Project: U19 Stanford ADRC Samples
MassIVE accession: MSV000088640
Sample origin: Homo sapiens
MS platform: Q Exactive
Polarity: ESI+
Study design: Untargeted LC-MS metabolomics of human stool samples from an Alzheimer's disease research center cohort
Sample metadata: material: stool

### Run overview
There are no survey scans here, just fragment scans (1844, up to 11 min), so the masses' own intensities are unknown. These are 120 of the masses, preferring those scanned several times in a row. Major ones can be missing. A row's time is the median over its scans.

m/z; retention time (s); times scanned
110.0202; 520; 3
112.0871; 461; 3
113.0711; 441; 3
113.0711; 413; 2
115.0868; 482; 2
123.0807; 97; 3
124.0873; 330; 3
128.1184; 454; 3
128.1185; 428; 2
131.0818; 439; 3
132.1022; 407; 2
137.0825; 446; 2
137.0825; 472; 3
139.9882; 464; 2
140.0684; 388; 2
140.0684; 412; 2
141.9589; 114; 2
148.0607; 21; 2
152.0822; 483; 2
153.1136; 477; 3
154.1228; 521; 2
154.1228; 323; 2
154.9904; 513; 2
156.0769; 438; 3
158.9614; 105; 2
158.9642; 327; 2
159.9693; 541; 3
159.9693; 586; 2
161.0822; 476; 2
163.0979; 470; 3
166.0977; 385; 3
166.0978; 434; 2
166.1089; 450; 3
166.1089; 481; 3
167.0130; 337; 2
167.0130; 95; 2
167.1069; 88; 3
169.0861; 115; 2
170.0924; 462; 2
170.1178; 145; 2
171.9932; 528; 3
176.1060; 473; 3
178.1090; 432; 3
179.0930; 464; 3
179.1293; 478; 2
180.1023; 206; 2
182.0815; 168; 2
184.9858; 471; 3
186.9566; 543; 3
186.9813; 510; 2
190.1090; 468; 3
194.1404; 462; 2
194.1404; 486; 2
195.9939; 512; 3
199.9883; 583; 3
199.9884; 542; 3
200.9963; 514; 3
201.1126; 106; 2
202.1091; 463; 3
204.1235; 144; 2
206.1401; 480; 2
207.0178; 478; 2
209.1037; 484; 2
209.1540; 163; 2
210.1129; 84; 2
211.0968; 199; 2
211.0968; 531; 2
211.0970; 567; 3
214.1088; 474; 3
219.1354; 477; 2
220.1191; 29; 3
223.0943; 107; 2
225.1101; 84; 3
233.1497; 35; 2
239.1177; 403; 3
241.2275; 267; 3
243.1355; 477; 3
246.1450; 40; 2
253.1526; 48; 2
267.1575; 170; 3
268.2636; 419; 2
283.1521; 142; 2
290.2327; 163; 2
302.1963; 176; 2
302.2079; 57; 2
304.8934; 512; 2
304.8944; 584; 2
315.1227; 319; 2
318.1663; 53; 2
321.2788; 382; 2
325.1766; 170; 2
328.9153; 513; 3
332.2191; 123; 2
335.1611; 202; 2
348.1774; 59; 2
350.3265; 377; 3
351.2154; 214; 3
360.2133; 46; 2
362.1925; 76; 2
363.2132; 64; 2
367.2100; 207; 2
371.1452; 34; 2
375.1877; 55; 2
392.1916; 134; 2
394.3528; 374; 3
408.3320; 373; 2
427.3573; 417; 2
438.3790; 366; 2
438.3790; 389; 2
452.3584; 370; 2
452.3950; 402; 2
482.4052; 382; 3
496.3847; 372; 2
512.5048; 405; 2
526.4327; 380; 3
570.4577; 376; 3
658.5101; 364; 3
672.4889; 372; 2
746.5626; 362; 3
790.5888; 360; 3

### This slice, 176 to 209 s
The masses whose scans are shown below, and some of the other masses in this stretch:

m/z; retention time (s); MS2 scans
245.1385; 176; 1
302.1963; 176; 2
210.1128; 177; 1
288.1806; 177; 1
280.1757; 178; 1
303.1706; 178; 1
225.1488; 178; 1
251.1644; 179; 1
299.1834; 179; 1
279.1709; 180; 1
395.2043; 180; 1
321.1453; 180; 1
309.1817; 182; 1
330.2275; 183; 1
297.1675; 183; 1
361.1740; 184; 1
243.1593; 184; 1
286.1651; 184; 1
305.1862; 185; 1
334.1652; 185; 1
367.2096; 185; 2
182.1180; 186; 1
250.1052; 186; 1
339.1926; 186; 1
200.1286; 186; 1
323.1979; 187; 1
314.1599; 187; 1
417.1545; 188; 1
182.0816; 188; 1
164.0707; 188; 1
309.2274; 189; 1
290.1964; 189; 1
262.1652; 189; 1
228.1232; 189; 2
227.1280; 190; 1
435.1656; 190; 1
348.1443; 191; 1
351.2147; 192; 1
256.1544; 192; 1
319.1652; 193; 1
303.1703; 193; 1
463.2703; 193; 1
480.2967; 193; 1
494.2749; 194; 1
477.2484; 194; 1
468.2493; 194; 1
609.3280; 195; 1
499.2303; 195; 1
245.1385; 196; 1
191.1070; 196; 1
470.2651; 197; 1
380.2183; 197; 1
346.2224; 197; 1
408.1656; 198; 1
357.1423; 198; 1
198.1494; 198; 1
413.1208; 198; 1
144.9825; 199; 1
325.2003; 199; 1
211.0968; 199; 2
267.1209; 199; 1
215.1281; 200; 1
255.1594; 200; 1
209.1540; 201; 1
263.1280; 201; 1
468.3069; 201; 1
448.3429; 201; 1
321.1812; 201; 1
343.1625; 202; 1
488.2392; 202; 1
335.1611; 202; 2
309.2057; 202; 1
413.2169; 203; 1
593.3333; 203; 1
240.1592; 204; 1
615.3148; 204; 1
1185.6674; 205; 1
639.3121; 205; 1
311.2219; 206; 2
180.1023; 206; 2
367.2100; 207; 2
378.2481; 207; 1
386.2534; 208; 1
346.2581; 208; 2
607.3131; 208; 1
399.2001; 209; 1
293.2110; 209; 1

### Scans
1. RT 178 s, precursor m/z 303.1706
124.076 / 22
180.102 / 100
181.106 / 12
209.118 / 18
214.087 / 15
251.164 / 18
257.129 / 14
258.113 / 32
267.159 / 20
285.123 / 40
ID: Mass differences fit C2H7N to 258.113, C2H6O to 257.129. Fragments with one fitting formula: 124.076 C7H10NO+.

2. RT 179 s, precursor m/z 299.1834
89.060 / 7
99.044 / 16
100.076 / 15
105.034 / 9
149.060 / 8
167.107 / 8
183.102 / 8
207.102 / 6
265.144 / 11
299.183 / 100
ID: Fragments with one fitting formula: 100.076 C5H10NO+, 99.044 C5H7O2+, 89.060 C4H9O2+. Often a marker: 89.060 (polyethylene glycol unit); isomers are possible.

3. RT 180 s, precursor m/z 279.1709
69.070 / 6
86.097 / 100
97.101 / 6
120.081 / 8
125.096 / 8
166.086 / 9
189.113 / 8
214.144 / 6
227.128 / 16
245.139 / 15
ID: C15H23N2O3+; most likely C15H22N2O3 as [M+H]+. No structure assigned.
Assigned peaks: 69.070 = C5H9+; 86.097 = C5H12N+; 97.101 = C7H13+; 120.081 = C8H10N+; 125.096 = C8H13O+; 166.086 = C9H12NO2+; 214.144 = C11H20NO3+
Candidates for C15H22N2O3 [M+H]+, with the chance of each: H-Leu-Phe-OH, CC(C)CC(N)C(=O)NC(Cc1ccccc1)C(=O)O (6%); H-Ile-Phe, CCC(C)C(N)C(=O)NC(Cc1ccccc1)C(=O)O (4%); none of these (90%)

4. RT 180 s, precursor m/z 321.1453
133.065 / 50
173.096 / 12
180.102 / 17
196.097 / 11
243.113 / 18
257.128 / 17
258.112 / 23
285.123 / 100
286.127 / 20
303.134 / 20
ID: Ion formula probably C16H21N2O5+.
Assigned peaks: 133.065 = C9H9O+; 173.096 = C12H13O+; 180.102 = C10H14NO2+; 196.097 = C10H14NO3+; 243.113 = C14H15N2O2+; 257.128 = C15H17N2O2+; 258.112 = C15H16NO3+; 285.123 = C16H17N2O3+; 303.134 = C16H19N2O4+

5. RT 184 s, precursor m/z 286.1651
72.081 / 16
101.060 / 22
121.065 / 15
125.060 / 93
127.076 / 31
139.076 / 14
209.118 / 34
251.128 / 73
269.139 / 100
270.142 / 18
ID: Ion formula C14H24NO5+; adduct and structure open.
Assigned peaks: 101.060 = C5H9O2+; 121.065 = C8H9O+; 125.060 = C7H9O2+; 127.076 = C7H11O2+; 139.076 = C8H11O2+; 209.118 = C12H17O3+; 251.128 = C14H19O4+; 269.139 = C14H21O5+

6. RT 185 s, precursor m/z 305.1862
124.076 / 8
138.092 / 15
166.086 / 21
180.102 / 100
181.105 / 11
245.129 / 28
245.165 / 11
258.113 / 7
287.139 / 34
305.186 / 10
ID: Ion formula C17H25N2O3+; adduct and structure open.
Assigned peaks: 124.076 = C7H10NO+; 138.092 = C8H12NO+; 166.086 = C9H12NO2+; 180.102 = C10H14NO2+; 245.129 = C14H17N2O2+; 245.165 = C15H21N2O+; 305.186 = C17H25N2O3+ precursor

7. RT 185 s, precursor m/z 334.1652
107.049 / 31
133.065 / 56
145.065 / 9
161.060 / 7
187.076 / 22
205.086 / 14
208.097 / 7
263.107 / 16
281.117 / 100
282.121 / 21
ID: C18H24NO5+; most likely C18H20O5 as [M+NH4]+. No structure assigned.
Assigned peaks: 107.049 = C7H7O+; 133.065 = C9H9O+; 145.065 = C10H9O+; 161.060 = C10H9O2+; 187.076 = C12H11O2+; 205.086 = C12H13O3+; 208.097 = C11H14NO3+; 263.107 = C18H15O2+; 281.117 = C18H17O3+

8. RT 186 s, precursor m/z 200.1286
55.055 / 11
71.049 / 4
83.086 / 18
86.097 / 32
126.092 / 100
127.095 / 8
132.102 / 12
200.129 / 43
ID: Ion formula C10H18NO3+; adduct and structure open.
Assigned peaks: 55.055 = C4H7+; 71.049 = C4H7O+; 83.086 = C6H11+; 86.097 = C5H12N+; 126.092 = C7H12NO+; 132.102 = C6H14NO2+; 200.129 = C10H18NO3+ precursor

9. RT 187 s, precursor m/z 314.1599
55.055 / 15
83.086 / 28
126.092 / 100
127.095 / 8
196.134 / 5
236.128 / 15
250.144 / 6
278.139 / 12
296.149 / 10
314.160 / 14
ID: Ion formula C15H24NO6+; adduct and structure open. Likely class: Carboxylic acids and derivatives.
Assigned peaks: 55.055 = C4H7+; 83.086 = C6H11+; 126.092 = C7H12NO+; 196.134 = C11H18NO2+; 236.128 = C13H18NO3+; 250.144 = C14H20NO3+; 278.139 = C15H20NO4+; 296.149 = C15H22NO5+; 314.160 = C15H24NO6+ precursor

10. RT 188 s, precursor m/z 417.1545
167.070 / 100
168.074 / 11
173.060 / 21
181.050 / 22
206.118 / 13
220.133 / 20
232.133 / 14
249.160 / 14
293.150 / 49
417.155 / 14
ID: Ion formula C22H25O8+; adduct and structure open. A better scan would help confirm this.
Assigned peaks: 167.070 = C9H11O3+; 173.060 = C11H9O2+; 181.050 = C9H9O4+; 417.155 = C22H25O8+ precursor
Candidates for C22H26O9 [M+H-H2O]+, with the chance of each: Ciwujiatone, COc1cc(C(=O)C2COC(c3cc(OC)c(O)c(OC)c3)C2CO)cc(OC)c1O (30%); none of these (70%)

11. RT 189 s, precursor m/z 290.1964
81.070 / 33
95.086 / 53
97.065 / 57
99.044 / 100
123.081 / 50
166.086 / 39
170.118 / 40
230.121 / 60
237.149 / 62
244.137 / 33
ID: Ion formula C14H28NO5+; adduct and structure open.
Assigned peaks: 81.070 = C6H9+; 95.086 = C7H11+; 97.065 = C6H9O+; 99.044 = C5H7O2+; 123.081 = C8H11O+; 170.118 = C9H16NO2+; 237.149 = C14H21O3+

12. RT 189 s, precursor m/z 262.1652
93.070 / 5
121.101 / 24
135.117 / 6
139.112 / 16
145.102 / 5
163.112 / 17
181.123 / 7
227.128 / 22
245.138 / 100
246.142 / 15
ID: Ion formula C12H24NO5+; adduct and structure open.
Assigned peaks: 93.070 = C7H9+; 121.101 = C9H13+; 135.117 = C10H15+; 139.112 = C9H15O+; 145.102 = C11H13+; 163.112 = C11H15O+; 181.123 = C11H17O2+; 227.128 = C12H19O4+; 245.138 = C12H21O5+

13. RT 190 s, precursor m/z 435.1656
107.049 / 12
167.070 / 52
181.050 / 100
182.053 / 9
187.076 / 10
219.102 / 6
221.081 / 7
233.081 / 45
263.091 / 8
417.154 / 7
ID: C22H27O9+; most likely C22H26O9 as [M+H]+. No structure assigned.
Assigned peaks: 107.049 = C7H7O+; 167.070 = C9H11O3+; 181.050 = C9H9O4+; 187.076 = C12H11O2+; 219.102 = C13H15O3+; 221.081 = C12H13O4+; 233.081 = C13H13O4+; 263.091 = C14H15O5+; 417.154 = C22H25O8+
Candidates for C22H26O9 [M+H]+, with the chance of each: Ciwujiatone, COc1cc(C(=O)C2COC(c3cc(OC)c(O)c(OC)c3)C2CO)cc(OC)c1O (45%); COc1cc(C2OCC3C2COC3(O)c2cc(OC)c(O)c(OC)c2)cc(OC)c1O (in silico) (3%); none of these (52%)

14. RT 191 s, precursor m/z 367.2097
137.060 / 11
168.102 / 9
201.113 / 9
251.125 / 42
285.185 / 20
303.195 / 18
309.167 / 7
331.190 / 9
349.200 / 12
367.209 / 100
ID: Ion formula probably C18H32NaO6+. A better scan would help confirm this.
Assigned peaks: 137.060 = C8H9O2+; 201.113 = C10H17O4+; 251.125 = C12H20NaO4+; 309.167 = C15H26NaO5+; 349.200 = C18H30NaO5+; 367.209 = C18H32NaO6+ precursor

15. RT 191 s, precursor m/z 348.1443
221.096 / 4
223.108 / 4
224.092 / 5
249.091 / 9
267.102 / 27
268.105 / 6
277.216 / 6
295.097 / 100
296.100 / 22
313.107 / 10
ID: C18H22NO6+; most likely C18H18O6 as [M+NH4]+. No structure assigned.
Assigned peaks: 221.096 = C16H13O+; 224.092 = C11H14NO4+; 249.091 = C17H13O2+; 267.102 = C17H15O3+; 295.097 = C18H15O4+; 313.107 = C18H17O5+
Candidates for C18H18O6 [M+NH4]+, with the chance of each: O=C(O)CCc1ccc(O)c(-c2cc(CCC(=O)O)ccc2O)c1 (21%); 2,2-bis(3-hydroxyphenyl)hexanedioic acid, O=C(O)CCCC(C(=O)O)(c1cccc(O)c1)c1cccc(O)c1 (5%); none of these (74%)

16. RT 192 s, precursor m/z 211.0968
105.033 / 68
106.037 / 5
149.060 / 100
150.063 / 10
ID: [M+H]+ of C11H14O4; a weak lead is 2-(2-Hydroxyethoxy)ethyl benzoate, O=C(OCCOCCO)c1ccccc1 or something close to it. Likely class: Benzene and substituted derivatives.
Assigned peaks: 105.033 = C7H5O+; 149.060 = C9H9O2+
Candidates for C11H14O4 [M+H]+, with the chance of each: 2-(2-Hydroxyethoxy)ethyl benzoate, O=C(OCCOCCO)c1ccccc1 (44%); none of these (56%)

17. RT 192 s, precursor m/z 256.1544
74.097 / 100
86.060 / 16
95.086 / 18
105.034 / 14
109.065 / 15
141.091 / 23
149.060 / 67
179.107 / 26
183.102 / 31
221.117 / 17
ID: Ion formula C13H22NO4+; adduct and structure open.
Assigned peaks: 95.086 = C7H11+; 105.034 = C7H5O+; 109.065 = C7H9O+; 141.091 = C8H13O2+; 179.107 = C11H15O2+; 183.102 = C10H15O3+; 221.117 = C13H17O3+

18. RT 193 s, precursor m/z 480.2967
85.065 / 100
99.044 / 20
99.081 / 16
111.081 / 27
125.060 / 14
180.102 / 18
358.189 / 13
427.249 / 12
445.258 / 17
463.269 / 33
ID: Ion formula probably C26H42NO7+.
Assigned peaks: 85.065 = C5H9O+; 99.044 = C5H7O2+; 99.081 = C6H11O+; 111.081 = C7H11O+; 125.060 = C7H9O2+; 180.102 = C10H14NO2+; 427.249 = C26H35O5+; 445.258 = C26H37O6+; 463.269 = C26H39O7+

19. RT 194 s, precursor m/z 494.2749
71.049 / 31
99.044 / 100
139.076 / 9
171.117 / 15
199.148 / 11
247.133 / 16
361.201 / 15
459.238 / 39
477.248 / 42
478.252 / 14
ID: C26H40NO8+; most likely C26H36O8 as [M+NH4]+. No structure assigned.
Assigned peaks: 71.049 = C4H7O+; 99.044 = C5H7O2+; 139.076 = C8H11O2+; 171.117 = C13H15+; 199.148 = C15H19+; 247.133 = C15H19O3+; 361.201 = C21H29O5+; 459.238 = C26H35O7+; 477.248 = C26H37O8+

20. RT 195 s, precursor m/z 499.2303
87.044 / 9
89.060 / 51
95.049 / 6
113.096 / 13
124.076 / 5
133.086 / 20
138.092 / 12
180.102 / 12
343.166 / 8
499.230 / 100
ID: Elutes with scan 19, and the two masses fit one molecule, C26H36O8, as [M+NH4]+ there and [M+Na]+ here. From this scan alone: Fragments with one fitting formula: 138.092 C8H12NO+, 133.086 C6H13O3+, 124.076 C7H10NO+, 113.096 C7H13O+, 95.049 C6H7O+, 89.060 C4H9O2+, 87.044 C4H7O2+. Often a marker: 133.086 (polyethylene glycol unit), 89.060 (polyethylene glycol unit); isomers are possible.

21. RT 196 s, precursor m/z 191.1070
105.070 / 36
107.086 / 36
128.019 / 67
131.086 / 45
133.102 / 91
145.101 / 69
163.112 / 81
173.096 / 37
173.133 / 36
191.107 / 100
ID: Ion formula C12H15O2+; adduct and structure open.
Assigned peaks: 105.070 = C8H9+; 107.086 = C8H11+; 131.086 = C10H11+; 133.102 = C10H13+; 145.101 = C11H13+; 163.112 = C11H15O+; 173.096 = C12H13O+; 191.107 = C12H15O2+ precursor

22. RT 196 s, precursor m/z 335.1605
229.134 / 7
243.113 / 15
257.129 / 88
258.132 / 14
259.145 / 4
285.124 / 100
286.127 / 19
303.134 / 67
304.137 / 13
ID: C17H23N2O5+; most likely C17H22N2O5 as [M+H]+. No structure assigned.
Assigned peaks: 229.134 = C14H17N2O+; 243.113 = C14H15N2O2+; 257.129 = C15H17N2O2+; 259.145 = C15H19N2O2+; 285.124 = C16H17N2O3+; 303.134 = C16H19N2O4+

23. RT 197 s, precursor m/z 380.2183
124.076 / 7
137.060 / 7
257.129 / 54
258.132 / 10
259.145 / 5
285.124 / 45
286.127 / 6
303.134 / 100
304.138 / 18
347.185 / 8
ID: Ion formula probably C19H30N3O5+.
Assigned peaks: 124.076 = C7H10NO+; 137.060 = C8H9O2+; 259.145 = C15H19N2O2+; 285.124 = C16H17N2O3+; 303.134 = C16H19N2O4+

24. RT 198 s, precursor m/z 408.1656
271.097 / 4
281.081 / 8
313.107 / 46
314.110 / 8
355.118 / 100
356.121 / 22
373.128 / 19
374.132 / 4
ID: Tentatively COc1cc(CCC(=O)O)cc(-c2cc(CCC(=O)O)cc(OC)c2O)c1O (C20H22O8, [M+NH4]+).
Assigned peaks: 271.097 = C16H15O4+; 281.081 = C17H13O4+; 313.107 = C18H17O5+; 355.118 = C20H19O6+; 373.128 = C20H21O7+
Candidates for C20H22O8 [M+NH4]+, with the chance of each: COc1cc(CCC(=O)O)cc(-c2cc(CCC(=O)O)cc(OC)c2O)c1O (64%); none of these (36%)

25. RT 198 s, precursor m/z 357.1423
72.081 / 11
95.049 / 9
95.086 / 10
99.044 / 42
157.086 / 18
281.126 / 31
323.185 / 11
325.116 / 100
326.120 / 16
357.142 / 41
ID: Elutes with scan 22, and together they fit one molecule, C17H22N2O5, as [M+H]+ there and [M+Na]+ here. That would make the ion C17H22N2NaO5+.
Assigned peaks: 72.081 = C4H10N+; 95.049 = C6H7O+; 95.086 = C7H11+; 99.044 = C5H7O2+; 157.086 = C8H13O3+; 281.126 = C15H18N2NaO2+; 325.116 = C16H18N2NaO4+; 357.142 = C17H22N2NaO5+ precursor

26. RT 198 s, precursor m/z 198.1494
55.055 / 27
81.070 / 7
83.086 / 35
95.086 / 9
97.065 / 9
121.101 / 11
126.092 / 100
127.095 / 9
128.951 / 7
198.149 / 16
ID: Ion formula probably C11H20NO2+.
Assigned peaks: 55.055 = C4H7+; 81.070 = C6H9+; 83.086 = C6H11+; 95.086 = C7H11+; 97.065 = C6H9O+; 121.101 = C9H13+; 126.092 = C7H12NO+; 198.149 = C11H20NO2+ precursor

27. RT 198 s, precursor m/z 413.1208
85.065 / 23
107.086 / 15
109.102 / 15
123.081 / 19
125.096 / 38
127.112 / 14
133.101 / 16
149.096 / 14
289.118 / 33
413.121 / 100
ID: Appears at about the same time as scan 24, and the two masses fit one molecule, C20H22O8, as [M+NH4]+ there and [M+Na]+ here. From this scan alone: Fragments with one fitting formula: 149.096 C10H13O+, 133.101 C10H13+, 127.112 C8H15O+, 125.096 C8H13O+, 123.081 C8H11O+, 109.102 C8H13+, 107.086 C8H11+, 85.065 C5H9O+. Ranked ion formulas (unconfirmed): C18H25N2O5S2+ 0.10.

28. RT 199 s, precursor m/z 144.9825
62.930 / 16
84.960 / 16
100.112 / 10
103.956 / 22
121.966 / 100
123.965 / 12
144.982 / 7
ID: Likely inorganic or metal-containing ion.

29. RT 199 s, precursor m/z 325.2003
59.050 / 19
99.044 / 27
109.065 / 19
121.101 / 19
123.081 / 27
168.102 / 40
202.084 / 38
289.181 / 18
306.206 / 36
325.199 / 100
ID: Fragments with one fitting formula: 123.081 C8H11O+, 121.101 C9H13+, 109.065 C7H9O+, 99.044 C5H7O2+, 59.050 C3H7O+.

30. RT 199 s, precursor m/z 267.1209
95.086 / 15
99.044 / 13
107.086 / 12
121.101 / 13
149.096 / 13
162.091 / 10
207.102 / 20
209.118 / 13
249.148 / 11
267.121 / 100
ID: C12H20NaO5+; most likely C12H20O5 as [M+Na]+. No structure assigned. A better scan would help confirm this.
Assigned peaks: 95.086 = C7H11+; 99.044 = C5H7O2+; 107.086 = C8H11+; 121.101 = C9H13+; 149.096 = C10H13O+; 207.102 = C12H15O3+; 209.118 = C12H17O3+; 267.121 = C12H20NaO5+ precursor

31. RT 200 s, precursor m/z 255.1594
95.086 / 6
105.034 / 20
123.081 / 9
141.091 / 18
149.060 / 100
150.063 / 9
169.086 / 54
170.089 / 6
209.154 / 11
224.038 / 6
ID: C14H23O4+; most likely C14H22O4 as [M+H]+. No structure assigned.
Assigned peaks: 95.086 = C7H11+; 105.034 = C7H5O+; 123.081 = C8H11O+; 141.091 = C8H13O2+; 169.086 = C9H13O3+; 209.154 = C13H21O2+

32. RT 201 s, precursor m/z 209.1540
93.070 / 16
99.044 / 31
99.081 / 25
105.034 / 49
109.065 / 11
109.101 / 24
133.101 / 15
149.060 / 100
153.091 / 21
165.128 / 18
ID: C13H21O2+; most likely C13H20O2 as [M+H]+. No structure assigned.
Assigned peaks: 93.070 = C7H9+; 99.044 = C5H7O2+; 99.081 = C6H11O+; 105.034 = C7H5O+; 109.065 = C7H9O+; 109.101 = C8H13+; 133.101 = C10H13+; 153.091 = C9H13O2+; 165.128 = C11H17O+

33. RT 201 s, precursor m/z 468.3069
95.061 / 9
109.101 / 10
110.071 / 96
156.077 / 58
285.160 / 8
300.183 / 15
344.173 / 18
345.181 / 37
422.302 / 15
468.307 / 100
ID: C24H42N3O6+; most likely C24H41N3O6 as [M+H]+. No structure assigned. A better scan would help confirm this.
Assigned peaks: 95.061 = C5H7N2+; 109.101 = C8H13+; 110.071 = C5H8N3+; 156.077 = C6H10N3O2+; 422.302 = C23H40N3O4+; 468.307 = C24H42N3O6+ precursor

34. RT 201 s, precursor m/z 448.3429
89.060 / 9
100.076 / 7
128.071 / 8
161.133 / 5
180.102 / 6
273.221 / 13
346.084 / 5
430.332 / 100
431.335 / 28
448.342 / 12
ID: Ion formula C27H46NO4+; adduct and structure open. Likely class: Steroids and steroid derivatives.
Assigned peaks: 100.076 = C5H10NO+; 128.071 = C6H10NO2+; 161.133 = C12H17+; 180.102 = C10H14NO2+; 273.221 = C19H29O+; 430.332 = C27H44NO3+; 448.342 = C27H46NO4+ precursor

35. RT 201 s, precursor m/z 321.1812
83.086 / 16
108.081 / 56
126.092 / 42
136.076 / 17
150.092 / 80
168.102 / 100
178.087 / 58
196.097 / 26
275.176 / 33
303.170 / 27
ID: Ion formula C17H25N2O4+; adduct and structure open.
Assigned peaks: 83.086 = C6H11+; 108.081 = C7H10N+; 126.092 = C7H12NO+; 136.076 = C8H10NO+; 150.092 = C9H12NO+; 168.102 = C9H14NO2+; 178.087 = C10H12NO2+; 196.097 = C10H14NO3+; 275.176 = C16H23N2O2+; 303.170 = C17H23N2O3+

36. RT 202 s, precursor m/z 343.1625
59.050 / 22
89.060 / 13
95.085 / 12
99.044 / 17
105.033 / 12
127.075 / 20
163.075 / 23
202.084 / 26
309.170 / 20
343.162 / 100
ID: C17H24N2NaO4+; most likely C17H24N2O4 as [M+Na]+. No structure assigned. Another ion of the same compound would help confirm this.
Assigned peaks: 59.050 = C3H7O+; 95.085 = C7H11+; 99.044 = C5H7O2+; 105.033 = C7H5O+; 127.075 = C7H11O2+; 163.075 = C10H11O2+; 202.084 = C10H13NNaO2+; 343.162 = C17H24N2NaO4+ precursor

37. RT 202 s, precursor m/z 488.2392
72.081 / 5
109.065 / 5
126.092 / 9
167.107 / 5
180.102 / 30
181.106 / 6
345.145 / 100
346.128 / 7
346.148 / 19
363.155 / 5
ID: Ion formula probably C25H34N3O7+.
Assigned peaks: 72.081 = C4H10N+; 109.065 = C7H9O+; 126.092 = C7H12NO+; 167.107 = C10H15O2+; 180.102 = C10H14NO2+; 345.145 = C18H21N2O5+; 346.128 = C18H20NO6+; 363.155 = C18H23N2O6+

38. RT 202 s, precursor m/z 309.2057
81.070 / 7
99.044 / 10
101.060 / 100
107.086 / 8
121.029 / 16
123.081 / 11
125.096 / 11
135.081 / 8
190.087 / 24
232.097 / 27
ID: Ion formula C18H29O4+; adduct and structure open. A better scan would help confirm this.
Assigned peaks: 81.070 = C6H9+; 99.044 = C5H7O2+; 101.060 = C5H9O2+; 107.086 = C8H11+; 121.029 = C7H5O2+; 123.081 = C8H11O+; 125.096 = C8H13O+; 135.081 = C9H11O+

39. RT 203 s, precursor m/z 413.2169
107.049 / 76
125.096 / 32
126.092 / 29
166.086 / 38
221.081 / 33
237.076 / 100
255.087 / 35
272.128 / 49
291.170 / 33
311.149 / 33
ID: Ion formula probably C21H33O8+.
Assigned peaks: 107.049 = C7H7O+; 125.096 = C8H13O+; 221.081 = C12H13O4+; 237.076 = C12H13O5+; 255.087 = C12H15O6+; 311.149 = C16H23O6+

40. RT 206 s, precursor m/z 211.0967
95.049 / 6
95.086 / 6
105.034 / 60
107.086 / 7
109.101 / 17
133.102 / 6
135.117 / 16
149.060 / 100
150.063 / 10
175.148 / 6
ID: Tentatively 2-(2-Hydroxyethoxy)ethyl benzoate, O=C(OCCOCCO)c1ccccc1 (C11H14O4, [M+H]+). Likely class: Benzene and substituted derivatives.
Assigned peaks: 95.049 = C6H7O+; 95.086 = C7H11+; 105.034 = C7H5O+; 107.086 = C8H11+; 109.101 = C8H13+; 133.102 = C10H13+; 149.060 = C9H9O2+
Candidates for C11H14O4 [M+H]+, with the chance of each: 2-(2-Hydroxyethoxy)ethyl benzoate, O=C(OCCOCCO)c1ccccc1 (65%); none of these (35%)

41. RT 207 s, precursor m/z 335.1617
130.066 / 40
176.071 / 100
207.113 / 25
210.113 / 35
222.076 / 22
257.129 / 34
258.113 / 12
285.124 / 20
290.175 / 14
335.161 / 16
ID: Ranked ion formulas (unconfirmed): C17H23N2O5+ 0.69. If right, neutral C17H22N2O5, [M+H]+. If C17H23N2O5+: fragments: 285.124 C16H17N2O3+, 258.113 C15H16NO3+, 257.129 C15H17N2O2+, 222.076 C11H12NO4+, 210.113 C11H16NO3+, 207.113 C11H15N2O2+, 176.071 C10H10NO2+, 130.066 C9H8N+.

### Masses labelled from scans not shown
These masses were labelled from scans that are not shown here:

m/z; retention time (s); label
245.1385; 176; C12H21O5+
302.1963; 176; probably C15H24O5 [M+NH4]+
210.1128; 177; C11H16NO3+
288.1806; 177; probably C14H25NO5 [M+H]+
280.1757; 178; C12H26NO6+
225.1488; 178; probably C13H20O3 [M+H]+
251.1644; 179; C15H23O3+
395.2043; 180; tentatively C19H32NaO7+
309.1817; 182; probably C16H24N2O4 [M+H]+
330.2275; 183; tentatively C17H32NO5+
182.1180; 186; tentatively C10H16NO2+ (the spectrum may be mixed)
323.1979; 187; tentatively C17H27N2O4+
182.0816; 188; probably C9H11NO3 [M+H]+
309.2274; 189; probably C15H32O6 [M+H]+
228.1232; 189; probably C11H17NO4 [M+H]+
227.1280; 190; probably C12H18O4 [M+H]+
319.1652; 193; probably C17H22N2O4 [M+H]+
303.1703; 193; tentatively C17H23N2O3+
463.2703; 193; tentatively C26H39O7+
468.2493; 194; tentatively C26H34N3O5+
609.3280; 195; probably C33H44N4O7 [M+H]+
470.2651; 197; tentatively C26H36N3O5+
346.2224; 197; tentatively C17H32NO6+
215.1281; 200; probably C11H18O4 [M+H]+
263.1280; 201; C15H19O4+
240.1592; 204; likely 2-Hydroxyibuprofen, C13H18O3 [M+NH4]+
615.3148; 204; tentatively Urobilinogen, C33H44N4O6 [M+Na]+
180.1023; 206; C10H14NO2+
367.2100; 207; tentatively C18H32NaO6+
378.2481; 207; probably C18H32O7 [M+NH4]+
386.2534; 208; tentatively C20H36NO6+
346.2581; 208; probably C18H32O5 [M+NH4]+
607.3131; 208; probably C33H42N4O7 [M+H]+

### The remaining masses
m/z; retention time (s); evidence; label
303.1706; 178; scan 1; unlabelled
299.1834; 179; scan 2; unlabelled
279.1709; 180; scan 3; probably C15H22N2O3 [M+H]+
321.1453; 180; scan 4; tentatively C16H21N2O5+
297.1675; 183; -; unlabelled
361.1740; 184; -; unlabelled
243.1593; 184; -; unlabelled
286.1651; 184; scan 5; C14H24NO5+
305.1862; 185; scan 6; C17H25N2O3+
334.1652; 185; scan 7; probably C18H20O5 [M+NH4]+
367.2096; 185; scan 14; tentatively C18H32NaO6+
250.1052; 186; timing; probably [M+Na]+ of the molecule that gives 228.1232 (C11H17NO4)
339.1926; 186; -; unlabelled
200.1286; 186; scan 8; C10H18NO3+
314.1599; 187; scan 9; C15H24NO6+
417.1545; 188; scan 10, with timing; probably [M+H-H2O]+ of the molecule that gives 435.1656 (C22H26O9)
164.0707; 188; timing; probably [M+H-H2O]+ of the molecule that gives 182.0816 (C9H11NO3)
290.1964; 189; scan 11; C14H28NO5+
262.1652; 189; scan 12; C12H24NO5+
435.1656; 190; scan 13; probably C22H26O9 [M+H]+
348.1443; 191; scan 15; probably C18H18O6 [M+NH4]+
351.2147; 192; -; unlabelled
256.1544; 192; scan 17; C13H22NO4+
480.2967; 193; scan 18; tentatively C26H42NO7+
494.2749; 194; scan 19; probably C26H36O8 [M+NH4]+
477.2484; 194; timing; probably [M+H]+ of the molecule that gives 494.2749 (C26H36O8)
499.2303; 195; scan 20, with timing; probably [M+Na]+ of the molecule that gives 494.2749 (C26H36O8)
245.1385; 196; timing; probably [M+H]+ of the molecule that gives 267.1209 (C12H20O5)
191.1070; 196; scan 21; C12H15O2+
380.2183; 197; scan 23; tentatively C19H30N3O5+
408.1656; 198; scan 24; tentatively COc1cc(CCC(=O)O)cc(-c2cc(CCC(=O)O)cc(OC)c2O)c1O, C20H22O8 [M+NH4]+
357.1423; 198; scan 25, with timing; probably [M+Na]+ of the molecule that gives 335.1611 (C17H22N2O5)
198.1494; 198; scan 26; tentatively C11H20NO2+
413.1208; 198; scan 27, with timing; probably [M+Na]+ of the molecule that gives 408.1656 (C20H22O8)
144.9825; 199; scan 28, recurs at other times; probably an inorganic or metal-containing ion (perhaps background, or a peak's tail)
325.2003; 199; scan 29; unlabelled
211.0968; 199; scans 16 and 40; tentatively 2-(2-Hydroxyethoxy)ethyl benzoate or an isomer, C11H14O4 [M+H]+, usually a lab contaminant
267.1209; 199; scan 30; probably C12H20O5 [M+Na]+
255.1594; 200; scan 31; probably C14H22O4 [M+H]+
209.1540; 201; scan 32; probably C13H20O2 [M+H]+
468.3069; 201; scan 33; probably C24H41N3O6 [M+H]+
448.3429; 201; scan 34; C27H46NO4+
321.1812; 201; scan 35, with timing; probably [M+H]+ of the molecule that gives 343.1625 (C17H24N2O4)
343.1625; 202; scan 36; probably C17H24N2O4 [M+Na]+
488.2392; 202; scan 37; tentatively C25H34N3O7+
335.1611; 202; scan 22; probably C17H22N2O5 [M+H]+
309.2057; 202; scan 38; probably C18H29O4+
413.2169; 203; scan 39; tentatively C21H33O8+
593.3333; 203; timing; probably [M+H]+ of the molecule that gives 615.3148 (tentatively Urobilinogen)
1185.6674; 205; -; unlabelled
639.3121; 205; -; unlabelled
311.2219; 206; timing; probably [M+H-H2O]+ of the molecule that gives 346.2581 (C18H32O5)
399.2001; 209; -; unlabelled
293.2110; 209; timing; probably [M+H-2H2O]+ of the molecule that gives 346.2581 (C18H32O5)

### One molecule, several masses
- At 188 s, 2 masses probably come from one molecule, C9H11NO3: 182.0816 [M+H]+ and 164.0707 [M+H-H2O]+.
- At 189 s, 2 masses probably come from one molecule, C11H17NO4: 228.1232 [M+H]+ and 250.1052 [M+Na]+.
- At 190 s, 2 masses probably come from one molecule, C22H26O9: 435.1656 [M+H]+ and 417.1545 [M+H-H2O]+.
- At 194 s, 3 masses probably come from one molecule, C26H36O8: 494.2749 [M+NH4]+, 477.2484 [M+H]+ and 499.2303 [M+Na]+.
- At 198 s, 2 masses probably come from one molecule, tentatively COc1cc(CCC(=O)O)cc(-c2cc(CCC(=O)O)cc(OC)c2O)c1O (C20H22O8): 408.1656 [M+NH4]+ and 413.1208 [M+Na]+.
- At 199 s, 2 masses probably come from one molecule, C12H20O5: 267.1209 [M+Na]+ and 245.1385 [M+H]+.
- At 202 s, 2 masses probably come from one molecule, C17H24N2O4: 343.1625 [M+Na]+ and 321.1812 [M+H]+.
- At 202 s, 2 masses probably come from one molecule, C17H22N2O5: 335.1611 [M+H]+ and 357.1423 [M+Na]+.
- At 204 s, 2 masses probably come from one molecule, tentatively Urobilinogen (C33H44N4O6): 615.3148 [M+Na]+ and 593.3333 [M+H]+.
- At 208 s, 3 masses probably come from one molecule, C18H32O5: 346.2581 [M+NH4]+, 311.2219 [M+H-H2O]+ and 293.2110 [M+H-2H2O]+.